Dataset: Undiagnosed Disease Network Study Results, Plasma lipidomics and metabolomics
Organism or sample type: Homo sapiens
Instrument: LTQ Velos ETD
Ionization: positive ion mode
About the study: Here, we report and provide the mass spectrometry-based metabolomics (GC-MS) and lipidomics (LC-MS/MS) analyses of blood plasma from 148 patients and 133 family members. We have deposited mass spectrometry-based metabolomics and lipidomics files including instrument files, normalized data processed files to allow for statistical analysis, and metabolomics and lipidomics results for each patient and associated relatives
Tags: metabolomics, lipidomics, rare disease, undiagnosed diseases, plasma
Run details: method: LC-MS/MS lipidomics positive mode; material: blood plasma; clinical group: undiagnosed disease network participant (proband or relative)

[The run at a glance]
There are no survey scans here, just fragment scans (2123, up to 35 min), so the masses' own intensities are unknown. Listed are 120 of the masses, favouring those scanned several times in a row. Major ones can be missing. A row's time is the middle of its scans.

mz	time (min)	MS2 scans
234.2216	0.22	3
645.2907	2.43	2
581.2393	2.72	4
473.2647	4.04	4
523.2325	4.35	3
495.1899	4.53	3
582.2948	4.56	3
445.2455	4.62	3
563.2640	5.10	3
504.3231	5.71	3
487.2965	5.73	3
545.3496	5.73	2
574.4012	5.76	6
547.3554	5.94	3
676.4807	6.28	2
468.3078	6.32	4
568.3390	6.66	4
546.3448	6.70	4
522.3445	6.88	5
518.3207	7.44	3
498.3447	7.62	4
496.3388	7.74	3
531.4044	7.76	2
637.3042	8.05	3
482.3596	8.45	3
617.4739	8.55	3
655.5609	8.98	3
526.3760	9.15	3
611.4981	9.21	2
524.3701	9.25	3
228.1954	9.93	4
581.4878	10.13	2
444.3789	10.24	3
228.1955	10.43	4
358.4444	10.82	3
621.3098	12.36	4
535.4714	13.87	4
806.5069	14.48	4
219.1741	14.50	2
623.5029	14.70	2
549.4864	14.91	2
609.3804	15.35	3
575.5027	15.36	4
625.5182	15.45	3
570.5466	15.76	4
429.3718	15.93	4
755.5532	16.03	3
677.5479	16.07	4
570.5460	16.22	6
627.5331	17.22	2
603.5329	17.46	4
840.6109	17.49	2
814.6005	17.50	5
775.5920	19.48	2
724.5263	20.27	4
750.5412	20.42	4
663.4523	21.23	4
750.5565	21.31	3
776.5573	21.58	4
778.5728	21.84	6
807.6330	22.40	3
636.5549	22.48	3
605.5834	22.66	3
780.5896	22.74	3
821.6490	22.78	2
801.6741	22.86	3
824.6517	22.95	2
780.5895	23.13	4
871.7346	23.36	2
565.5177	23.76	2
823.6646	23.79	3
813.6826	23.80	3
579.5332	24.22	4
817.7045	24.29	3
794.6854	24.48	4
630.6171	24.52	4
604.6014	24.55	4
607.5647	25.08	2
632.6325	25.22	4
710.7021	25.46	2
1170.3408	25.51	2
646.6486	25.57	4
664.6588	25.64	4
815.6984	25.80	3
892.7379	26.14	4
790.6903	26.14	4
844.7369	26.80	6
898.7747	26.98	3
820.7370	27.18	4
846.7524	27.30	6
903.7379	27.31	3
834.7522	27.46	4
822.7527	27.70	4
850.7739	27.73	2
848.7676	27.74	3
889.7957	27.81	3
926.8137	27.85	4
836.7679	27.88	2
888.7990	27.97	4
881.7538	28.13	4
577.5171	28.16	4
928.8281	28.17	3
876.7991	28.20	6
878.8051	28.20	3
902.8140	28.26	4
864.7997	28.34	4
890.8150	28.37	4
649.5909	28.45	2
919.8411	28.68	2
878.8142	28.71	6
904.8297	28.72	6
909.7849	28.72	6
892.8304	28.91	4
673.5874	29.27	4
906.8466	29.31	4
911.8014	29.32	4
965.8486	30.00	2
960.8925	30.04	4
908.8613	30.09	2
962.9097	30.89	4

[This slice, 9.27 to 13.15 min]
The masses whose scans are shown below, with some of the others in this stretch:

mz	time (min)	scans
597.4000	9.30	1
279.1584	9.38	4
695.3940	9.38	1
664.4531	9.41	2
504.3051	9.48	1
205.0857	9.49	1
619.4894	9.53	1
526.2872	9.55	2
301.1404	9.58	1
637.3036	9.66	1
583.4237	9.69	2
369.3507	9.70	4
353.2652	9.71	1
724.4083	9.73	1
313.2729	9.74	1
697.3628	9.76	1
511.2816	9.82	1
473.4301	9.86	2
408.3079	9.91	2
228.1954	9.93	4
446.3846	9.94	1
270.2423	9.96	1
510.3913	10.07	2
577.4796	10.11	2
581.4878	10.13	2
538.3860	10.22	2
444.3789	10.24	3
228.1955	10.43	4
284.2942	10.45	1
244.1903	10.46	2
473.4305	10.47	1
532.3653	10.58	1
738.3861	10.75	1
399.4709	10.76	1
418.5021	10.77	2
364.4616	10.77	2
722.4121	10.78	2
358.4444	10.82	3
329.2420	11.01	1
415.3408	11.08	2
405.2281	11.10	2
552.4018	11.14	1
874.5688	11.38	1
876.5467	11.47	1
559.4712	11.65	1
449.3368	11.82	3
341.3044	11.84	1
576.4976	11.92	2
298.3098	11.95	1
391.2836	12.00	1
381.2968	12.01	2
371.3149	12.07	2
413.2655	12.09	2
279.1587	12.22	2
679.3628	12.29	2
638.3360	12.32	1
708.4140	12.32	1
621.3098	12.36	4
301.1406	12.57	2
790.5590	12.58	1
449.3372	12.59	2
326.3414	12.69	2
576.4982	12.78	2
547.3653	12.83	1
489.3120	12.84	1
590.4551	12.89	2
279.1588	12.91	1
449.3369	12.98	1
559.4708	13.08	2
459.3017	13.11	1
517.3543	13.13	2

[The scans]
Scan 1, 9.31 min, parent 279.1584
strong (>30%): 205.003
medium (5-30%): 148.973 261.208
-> Composition C16H23O4+; not identified further. A better scan would help confirm this. Much of the strong signal is not assigned to this ion.

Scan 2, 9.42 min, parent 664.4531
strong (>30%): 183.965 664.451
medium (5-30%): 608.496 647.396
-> Ion formula probably C34H67NO9P+. A better scan would help confirm this.

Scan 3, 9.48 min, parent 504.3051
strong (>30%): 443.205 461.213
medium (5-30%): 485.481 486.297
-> Ion formula probably C23H48NNaO7P+. A better scan would help confirm this. Much of the strong signal is not assigned to this ion.

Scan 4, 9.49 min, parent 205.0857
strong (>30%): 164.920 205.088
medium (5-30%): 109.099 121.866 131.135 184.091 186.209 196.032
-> Ion formula probably C12H13O3+. A better scan would help confirm this.

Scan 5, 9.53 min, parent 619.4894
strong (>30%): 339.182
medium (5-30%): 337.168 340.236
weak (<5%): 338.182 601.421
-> Ion formula probably C36H68NaO6+. A better scan would help confirm this.

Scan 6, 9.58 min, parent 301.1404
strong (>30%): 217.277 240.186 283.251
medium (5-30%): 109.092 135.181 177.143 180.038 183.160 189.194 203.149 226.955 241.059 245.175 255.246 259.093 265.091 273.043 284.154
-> Composition C16H22NaO4+; not identified further. Another ion of the same compound would help confirm this. Much of the strong signal is not assigned to this ion.

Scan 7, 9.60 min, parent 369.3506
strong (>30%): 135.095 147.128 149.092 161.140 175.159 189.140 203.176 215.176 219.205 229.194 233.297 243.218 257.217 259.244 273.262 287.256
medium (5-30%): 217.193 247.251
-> Composition C27H45+; not identified further. A better scan would help confirm this. Much of the strong signal is not assigned to this ion.

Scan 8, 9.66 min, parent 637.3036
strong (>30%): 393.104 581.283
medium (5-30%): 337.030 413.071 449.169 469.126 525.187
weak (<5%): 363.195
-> Ion formula probably C33H51O8P2+. A better scan would help confirm this.

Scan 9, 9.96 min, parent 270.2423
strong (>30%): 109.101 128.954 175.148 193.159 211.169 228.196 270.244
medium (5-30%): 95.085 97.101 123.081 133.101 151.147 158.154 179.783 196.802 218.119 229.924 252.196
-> Composition C16H32NO2+; not identified further. Confidence 0.99.
Peak assignments: 270.244 C16H32NO2+ (precursor) | 228.196 C13H26NO2+ (loss of C3H6) | 211.169 C13H23O2+ (loss of C3H9N) | 193.159 C13H21O+ | 175.148 C13H19+ | 158.154 C9H20NO+ | 151.147 C11H19+ | 133.101 C10H13+ | 123.081 C8H11O+ | 109.101 C8H13+ | 97.101 C7H13+ | 95.085 C7H11+

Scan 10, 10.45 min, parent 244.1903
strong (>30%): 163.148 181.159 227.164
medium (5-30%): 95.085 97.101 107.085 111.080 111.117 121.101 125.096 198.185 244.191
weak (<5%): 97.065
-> Composition C13H26NO3+; not identified further. Confidence 1.00.
Peak assignments: 244.191 C13H26NO3+ (precursor) | 227.164 C13H23O3+ (loss of NH3) | 198.185 C12H24NO+ (loss of CH2O2) | 181.159 C12H21O+ (loss of CH5NO2) | 163.148 C12H19+ | 125.096 C8H13O+ | 121.101 C9H13+ | 111.117 C8H15+ | 111.080 C7H11O+ | 107.085 C8H11+ | 97.101 C7H13+ | 97.065 C6H9O+ | 95.085 C7H11+

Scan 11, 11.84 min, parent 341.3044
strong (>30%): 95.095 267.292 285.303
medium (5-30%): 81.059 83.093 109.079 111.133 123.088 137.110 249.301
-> Ion formula probably C21H41O3+. A better scan would help confirm this. Much of the strong signal is not assigned to this ion.

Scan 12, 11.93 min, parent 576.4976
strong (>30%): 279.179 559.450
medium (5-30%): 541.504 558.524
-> Ion formula probably C36H66NO4+. A better scan would help confirm this. Much of the strong signal is not assigned to this ion.

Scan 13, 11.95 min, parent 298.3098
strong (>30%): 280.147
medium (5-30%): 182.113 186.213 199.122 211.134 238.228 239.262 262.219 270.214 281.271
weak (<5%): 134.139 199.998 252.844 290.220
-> Ion formula probably C19H40NO+. Much of the strong signal is not assigned to this ion.

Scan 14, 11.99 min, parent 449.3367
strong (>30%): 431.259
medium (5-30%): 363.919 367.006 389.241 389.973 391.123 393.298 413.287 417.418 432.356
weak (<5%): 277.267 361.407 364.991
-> Ion formula probably C26H45N2O4+. A better scan would help confirm this. Much of the strong signal is not assigned to this ion.

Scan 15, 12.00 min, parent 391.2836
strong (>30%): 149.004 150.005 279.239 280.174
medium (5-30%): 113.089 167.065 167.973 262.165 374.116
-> Ion formula probably C24H39O4+. A better scan would help confirm this. Much of the strong signal is not assigned to this ion.

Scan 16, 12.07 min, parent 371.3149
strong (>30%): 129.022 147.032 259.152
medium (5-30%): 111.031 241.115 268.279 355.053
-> Composition C22H43O4+; not identified further. A better scan would help confirm this. Much of the strong signal is not assigned to this ion.

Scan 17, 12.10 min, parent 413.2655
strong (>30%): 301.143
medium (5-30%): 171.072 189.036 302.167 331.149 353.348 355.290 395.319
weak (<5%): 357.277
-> Ion formula probably C24H38NaO4+.

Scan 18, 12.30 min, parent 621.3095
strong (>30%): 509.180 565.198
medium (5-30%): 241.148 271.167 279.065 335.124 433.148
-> Composition C33H51O7P2+; not identified further. A better scan would help confirm this. Much of the strong signal is not assigned to this ion.

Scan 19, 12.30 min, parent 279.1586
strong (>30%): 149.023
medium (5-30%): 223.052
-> [M+H]+ of C16H22O4; a weak lead is Dibutyl phthalate, CCCCOC(=O)c1ccccc1C(=O)OCCCC or something close to it. Confidence 0.51.
Peak assignments: 149.023 C8H5O3+

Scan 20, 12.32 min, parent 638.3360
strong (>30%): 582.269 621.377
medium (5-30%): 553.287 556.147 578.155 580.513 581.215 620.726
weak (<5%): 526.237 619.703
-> Ion formula probably C33H54NO7P2+. Another ion of the same compound would help confirm this.

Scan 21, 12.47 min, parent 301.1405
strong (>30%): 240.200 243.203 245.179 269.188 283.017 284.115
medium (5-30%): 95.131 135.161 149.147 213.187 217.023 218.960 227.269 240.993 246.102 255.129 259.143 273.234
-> Ion formula probably C16H22NaO4+. A better scan would help confirm this. Much of the strong signal is not assigned to this ion.

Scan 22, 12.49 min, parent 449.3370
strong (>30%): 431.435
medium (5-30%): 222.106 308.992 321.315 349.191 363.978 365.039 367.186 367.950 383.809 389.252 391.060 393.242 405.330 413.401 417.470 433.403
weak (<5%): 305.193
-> Ion formula probably C26H45N2O4+. A better scan would help confirm this. Much of the strong signal is not assigned to this ion.

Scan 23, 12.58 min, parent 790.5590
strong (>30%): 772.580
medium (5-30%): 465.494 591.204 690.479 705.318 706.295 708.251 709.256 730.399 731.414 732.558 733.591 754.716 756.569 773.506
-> Ion formula probably C42H81NO10P+. A better scan would help confirm this. Much of the strong signal is not assigned to this ion.

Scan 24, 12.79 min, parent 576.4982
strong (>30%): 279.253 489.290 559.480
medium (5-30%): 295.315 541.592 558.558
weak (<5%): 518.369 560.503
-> Ion formula probably C36H66NO4+. A better scan would help confirm this.

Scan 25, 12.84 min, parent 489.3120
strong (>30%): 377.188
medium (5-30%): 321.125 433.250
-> Ion C29H46O4P+, likely [M+H]+ of C29H45O4P; structure open. Confidence 0.92.
Ranked candidates for C29H45O4P [M+H]+: bis(2,4-ditert-butylphenyl) methyl phosphate, COP(=O)(Oc1ccc(C(C)(C)C)cc1C(C)(C)C)Oc1ccc(C(C)(C)C)cc1C(C)(C)C (0.37) | something else (0.63)
Peak assignments: 433.250 C25H38O4P+ (loss of C4H8) | 377.188 C21H30O4P+ | 321.125 C17H22O4P+

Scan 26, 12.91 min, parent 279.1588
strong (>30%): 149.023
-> Ion C16H23O4+, likely [M+H]+ of C16H22O4; structure open. Confidence 0.80. Class: Benzene and substituted derivatives. A better scan would help confirm this.
Ranked candidates for C16H22O4 [M+H]+: Dibutyl phthalate, CCCCOC(=O)c1ccccc1C(=O)OCCCC (0.29) | Octyl hydrogen phthalate, CCCCCCCCOC(=O)c1ccccc1C(=O)O (0.06) | Diisobutyl phthalate, CC(C)COC(=O)c1ccccc1C(=O)OCC(C)C (0.04) | something else (0.61)
Peak assignments: 149.023 C8H5O3+

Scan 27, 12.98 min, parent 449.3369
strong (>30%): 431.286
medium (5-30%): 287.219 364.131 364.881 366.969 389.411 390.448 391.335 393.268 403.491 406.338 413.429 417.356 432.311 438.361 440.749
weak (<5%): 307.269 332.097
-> Ion formula probably C26H45N2O4+. A better scan would help confirm this. Much of the strong signal is not assigned to this ion.

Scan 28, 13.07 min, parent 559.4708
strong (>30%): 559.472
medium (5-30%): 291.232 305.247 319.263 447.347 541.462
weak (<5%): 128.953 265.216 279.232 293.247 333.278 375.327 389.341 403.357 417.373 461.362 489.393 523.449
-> Composition C36H63O4+; not identified further. Confidence 0.96. Class: Fatty Acyls.
Peak assignments: 559.472 C36H63O4+ (precursor) | 541.462 C36H61O3+ (loss of H2O) | 523.449 C36H59O2+ (loss of 2 H2O) | 489.393 C31H53O4+ (loss of C5H10) | 461.362 C29H49O4+ (loss of C7H14) | 447.347 C28H47O4+ | 417.373 C28H49O2+ | 403.357 C27H47O2+ | 389.341 C26H45O2+ | 375.327 C25H43O2+ | 333.278 C22H37O2+ | 319.263 C21H35O2+ | 305.247 C20H33O2+ | 293.247 C19H33O2+ | 291.232 C19H31O2+ | 279.232 C18H31O2+ | 265.216 C17H29O2+

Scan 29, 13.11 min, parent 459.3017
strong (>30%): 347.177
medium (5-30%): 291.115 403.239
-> Ion formula probably C28H44O3P+. Confidence 0.78. Class: Benzene and substituted derivatives.
Ranked candidates for C28H43O3P [M+H]+: bis(2,4-ditert-butylphenyl) hydrogen phosphite, CC(C)(C)c1ccc(OP(O)Oc2ccc(C(C)(C)C)cc2C(C)(C)C)c(C(C)(C)C)c1 (0.45) | something else (0.55)
Peak assignments: 403.239 C24H36O3P+ (loss of C4H8) | 347.177 C20H28O3P+ | 291.115 C16H20O3P+

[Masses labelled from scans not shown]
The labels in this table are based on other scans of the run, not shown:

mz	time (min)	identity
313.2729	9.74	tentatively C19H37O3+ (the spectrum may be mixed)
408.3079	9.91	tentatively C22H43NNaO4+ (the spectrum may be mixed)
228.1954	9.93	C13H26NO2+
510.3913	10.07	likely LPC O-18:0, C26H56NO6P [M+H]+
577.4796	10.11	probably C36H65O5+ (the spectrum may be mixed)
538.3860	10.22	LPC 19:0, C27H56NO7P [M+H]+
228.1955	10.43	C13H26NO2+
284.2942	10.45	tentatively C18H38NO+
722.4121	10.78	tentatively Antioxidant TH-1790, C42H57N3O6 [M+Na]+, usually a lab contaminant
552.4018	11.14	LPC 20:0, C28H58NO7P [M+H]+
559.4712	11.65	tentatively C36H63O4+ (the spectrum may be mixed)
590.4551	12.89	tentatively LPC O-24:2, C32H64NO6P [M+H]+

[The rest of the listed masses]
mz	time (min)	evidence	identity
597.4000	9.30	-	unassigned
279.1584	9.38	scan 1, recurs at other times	probably C16H23O4+ (the spectrum may be mixed) (perhaps background, or a peak's tail)
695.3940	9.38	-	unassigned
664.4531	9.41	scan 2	tentatively C34H67NO9P+
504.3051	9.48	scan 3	tentatively C23H48NNaO7P+ (the spectrum may be mixed)
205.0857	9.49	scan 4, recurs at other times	tentatively C12H13O3+ (perhaps background, or a peak's tail)
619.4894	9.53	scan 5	tentatively C36H68NaO6+
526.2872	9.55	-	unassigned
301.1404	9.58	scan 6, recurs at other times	probably C16H22NaO4+ (the spectrum may be mixed) (perhaps background, or a peak's tail)
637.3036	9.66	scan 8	tentatively C33H51O8P2+
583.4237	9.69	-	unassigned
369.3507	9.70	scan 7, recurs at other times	probably C27H45+ (the spectrum may be mixed) (perhaps background, or a peak's tail)
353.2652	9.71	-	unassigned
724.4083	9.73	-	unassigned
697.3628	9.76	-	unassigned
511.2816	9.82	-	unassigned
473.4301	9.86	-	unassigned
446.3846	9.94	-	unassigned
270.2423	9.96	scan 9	C16H32NO2+
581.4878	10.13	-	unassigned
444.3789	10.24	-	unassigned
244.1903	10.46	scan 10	C13H26NO3+
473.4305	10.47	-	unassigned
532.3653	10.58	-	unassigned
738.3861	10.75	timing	probably [M+K]+ of the molecule that gives 722.4121 (tentatively Antioxidant TH-1790), usually a lab contaminant
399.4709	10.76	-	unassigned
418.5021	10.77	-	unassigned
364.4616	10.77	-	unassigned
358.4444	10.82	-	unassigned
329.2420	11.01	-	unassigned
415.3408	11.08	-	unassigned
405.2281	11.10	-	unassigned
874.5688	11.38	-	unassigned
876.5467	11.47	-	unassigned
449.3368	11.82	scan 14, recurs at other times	tentatively C26H45N2O4+ (the spectrum may be mixed) (perhaps background, or a peak's tail)
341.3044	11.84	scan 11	tentatively C21H41O3+ (the spectrum may be mixed)
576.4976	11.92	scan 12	tentatively C36H66NO4+ (the spectrum may be mixed)
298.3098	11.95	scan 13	tentatively C19H40NO+ (the spectrum may be mixed)
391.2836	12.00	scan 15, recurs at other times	tentatively C24H39O4+ (the spectrum may be mixed) (perhaps background, or a peak's tail)
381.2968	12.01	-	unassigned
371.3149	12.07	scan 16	probably C22H43O4+ (the spectrum may be mixed)
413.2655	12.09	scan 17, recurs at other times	tentatively C24H38NaO4+ (perhaps background, or a peak's tail)
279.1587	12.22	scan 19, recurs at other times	tentatively Dibutyl phthalate or an isomer, C16H22O4 [M+H]+, usually a lab contaminant (perhaps background, or a peak's tail)
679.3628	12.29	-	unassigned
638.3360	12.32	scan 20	tentatively C33H54NO7P2+
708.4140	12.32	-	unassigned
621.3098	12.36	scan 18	probably C33H51O7P2+ (the spectrum may be mixed)
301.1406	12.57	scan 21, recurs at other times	tentatively C16H22NaO4+ (the spectrum may be mixed) (perhaps background, or a peak's tail)
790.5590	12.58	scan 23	tentatively C42H81NO10P+ (the spectrum may be mixed)
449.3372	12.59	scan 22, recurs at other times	tentatively C26H45N2O4+ (the spectrum may be mixed) (perhaps background, or a peak's tail)
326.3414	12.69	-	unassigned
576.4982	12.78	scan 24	tentatively C36H66NO4+
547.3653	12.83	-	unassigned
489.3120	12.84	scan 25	probably C29H45O4P [M+H]+
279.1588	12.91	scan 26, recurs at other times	probably C16H22O4 [M+H]+ (perhaps background, or a peak's tail)
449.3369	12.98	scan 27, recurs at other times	tentatively C26H45N2O4+ (the spectrum may be mixed) (perhaps background, or a peak's tail)
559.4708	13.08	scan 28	C36H63O4+
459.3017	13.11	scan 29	tentatively C28H44O3P+
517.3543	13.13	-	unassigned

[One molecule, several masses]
- At 10.78 min, 2 masses probably come from one molecule, tentatively Antioxidant TH-1790 (C42H57N3O6), usually a lab contaminant: 722.4121 [M+Na]+ and 738.3861 [M+K]+.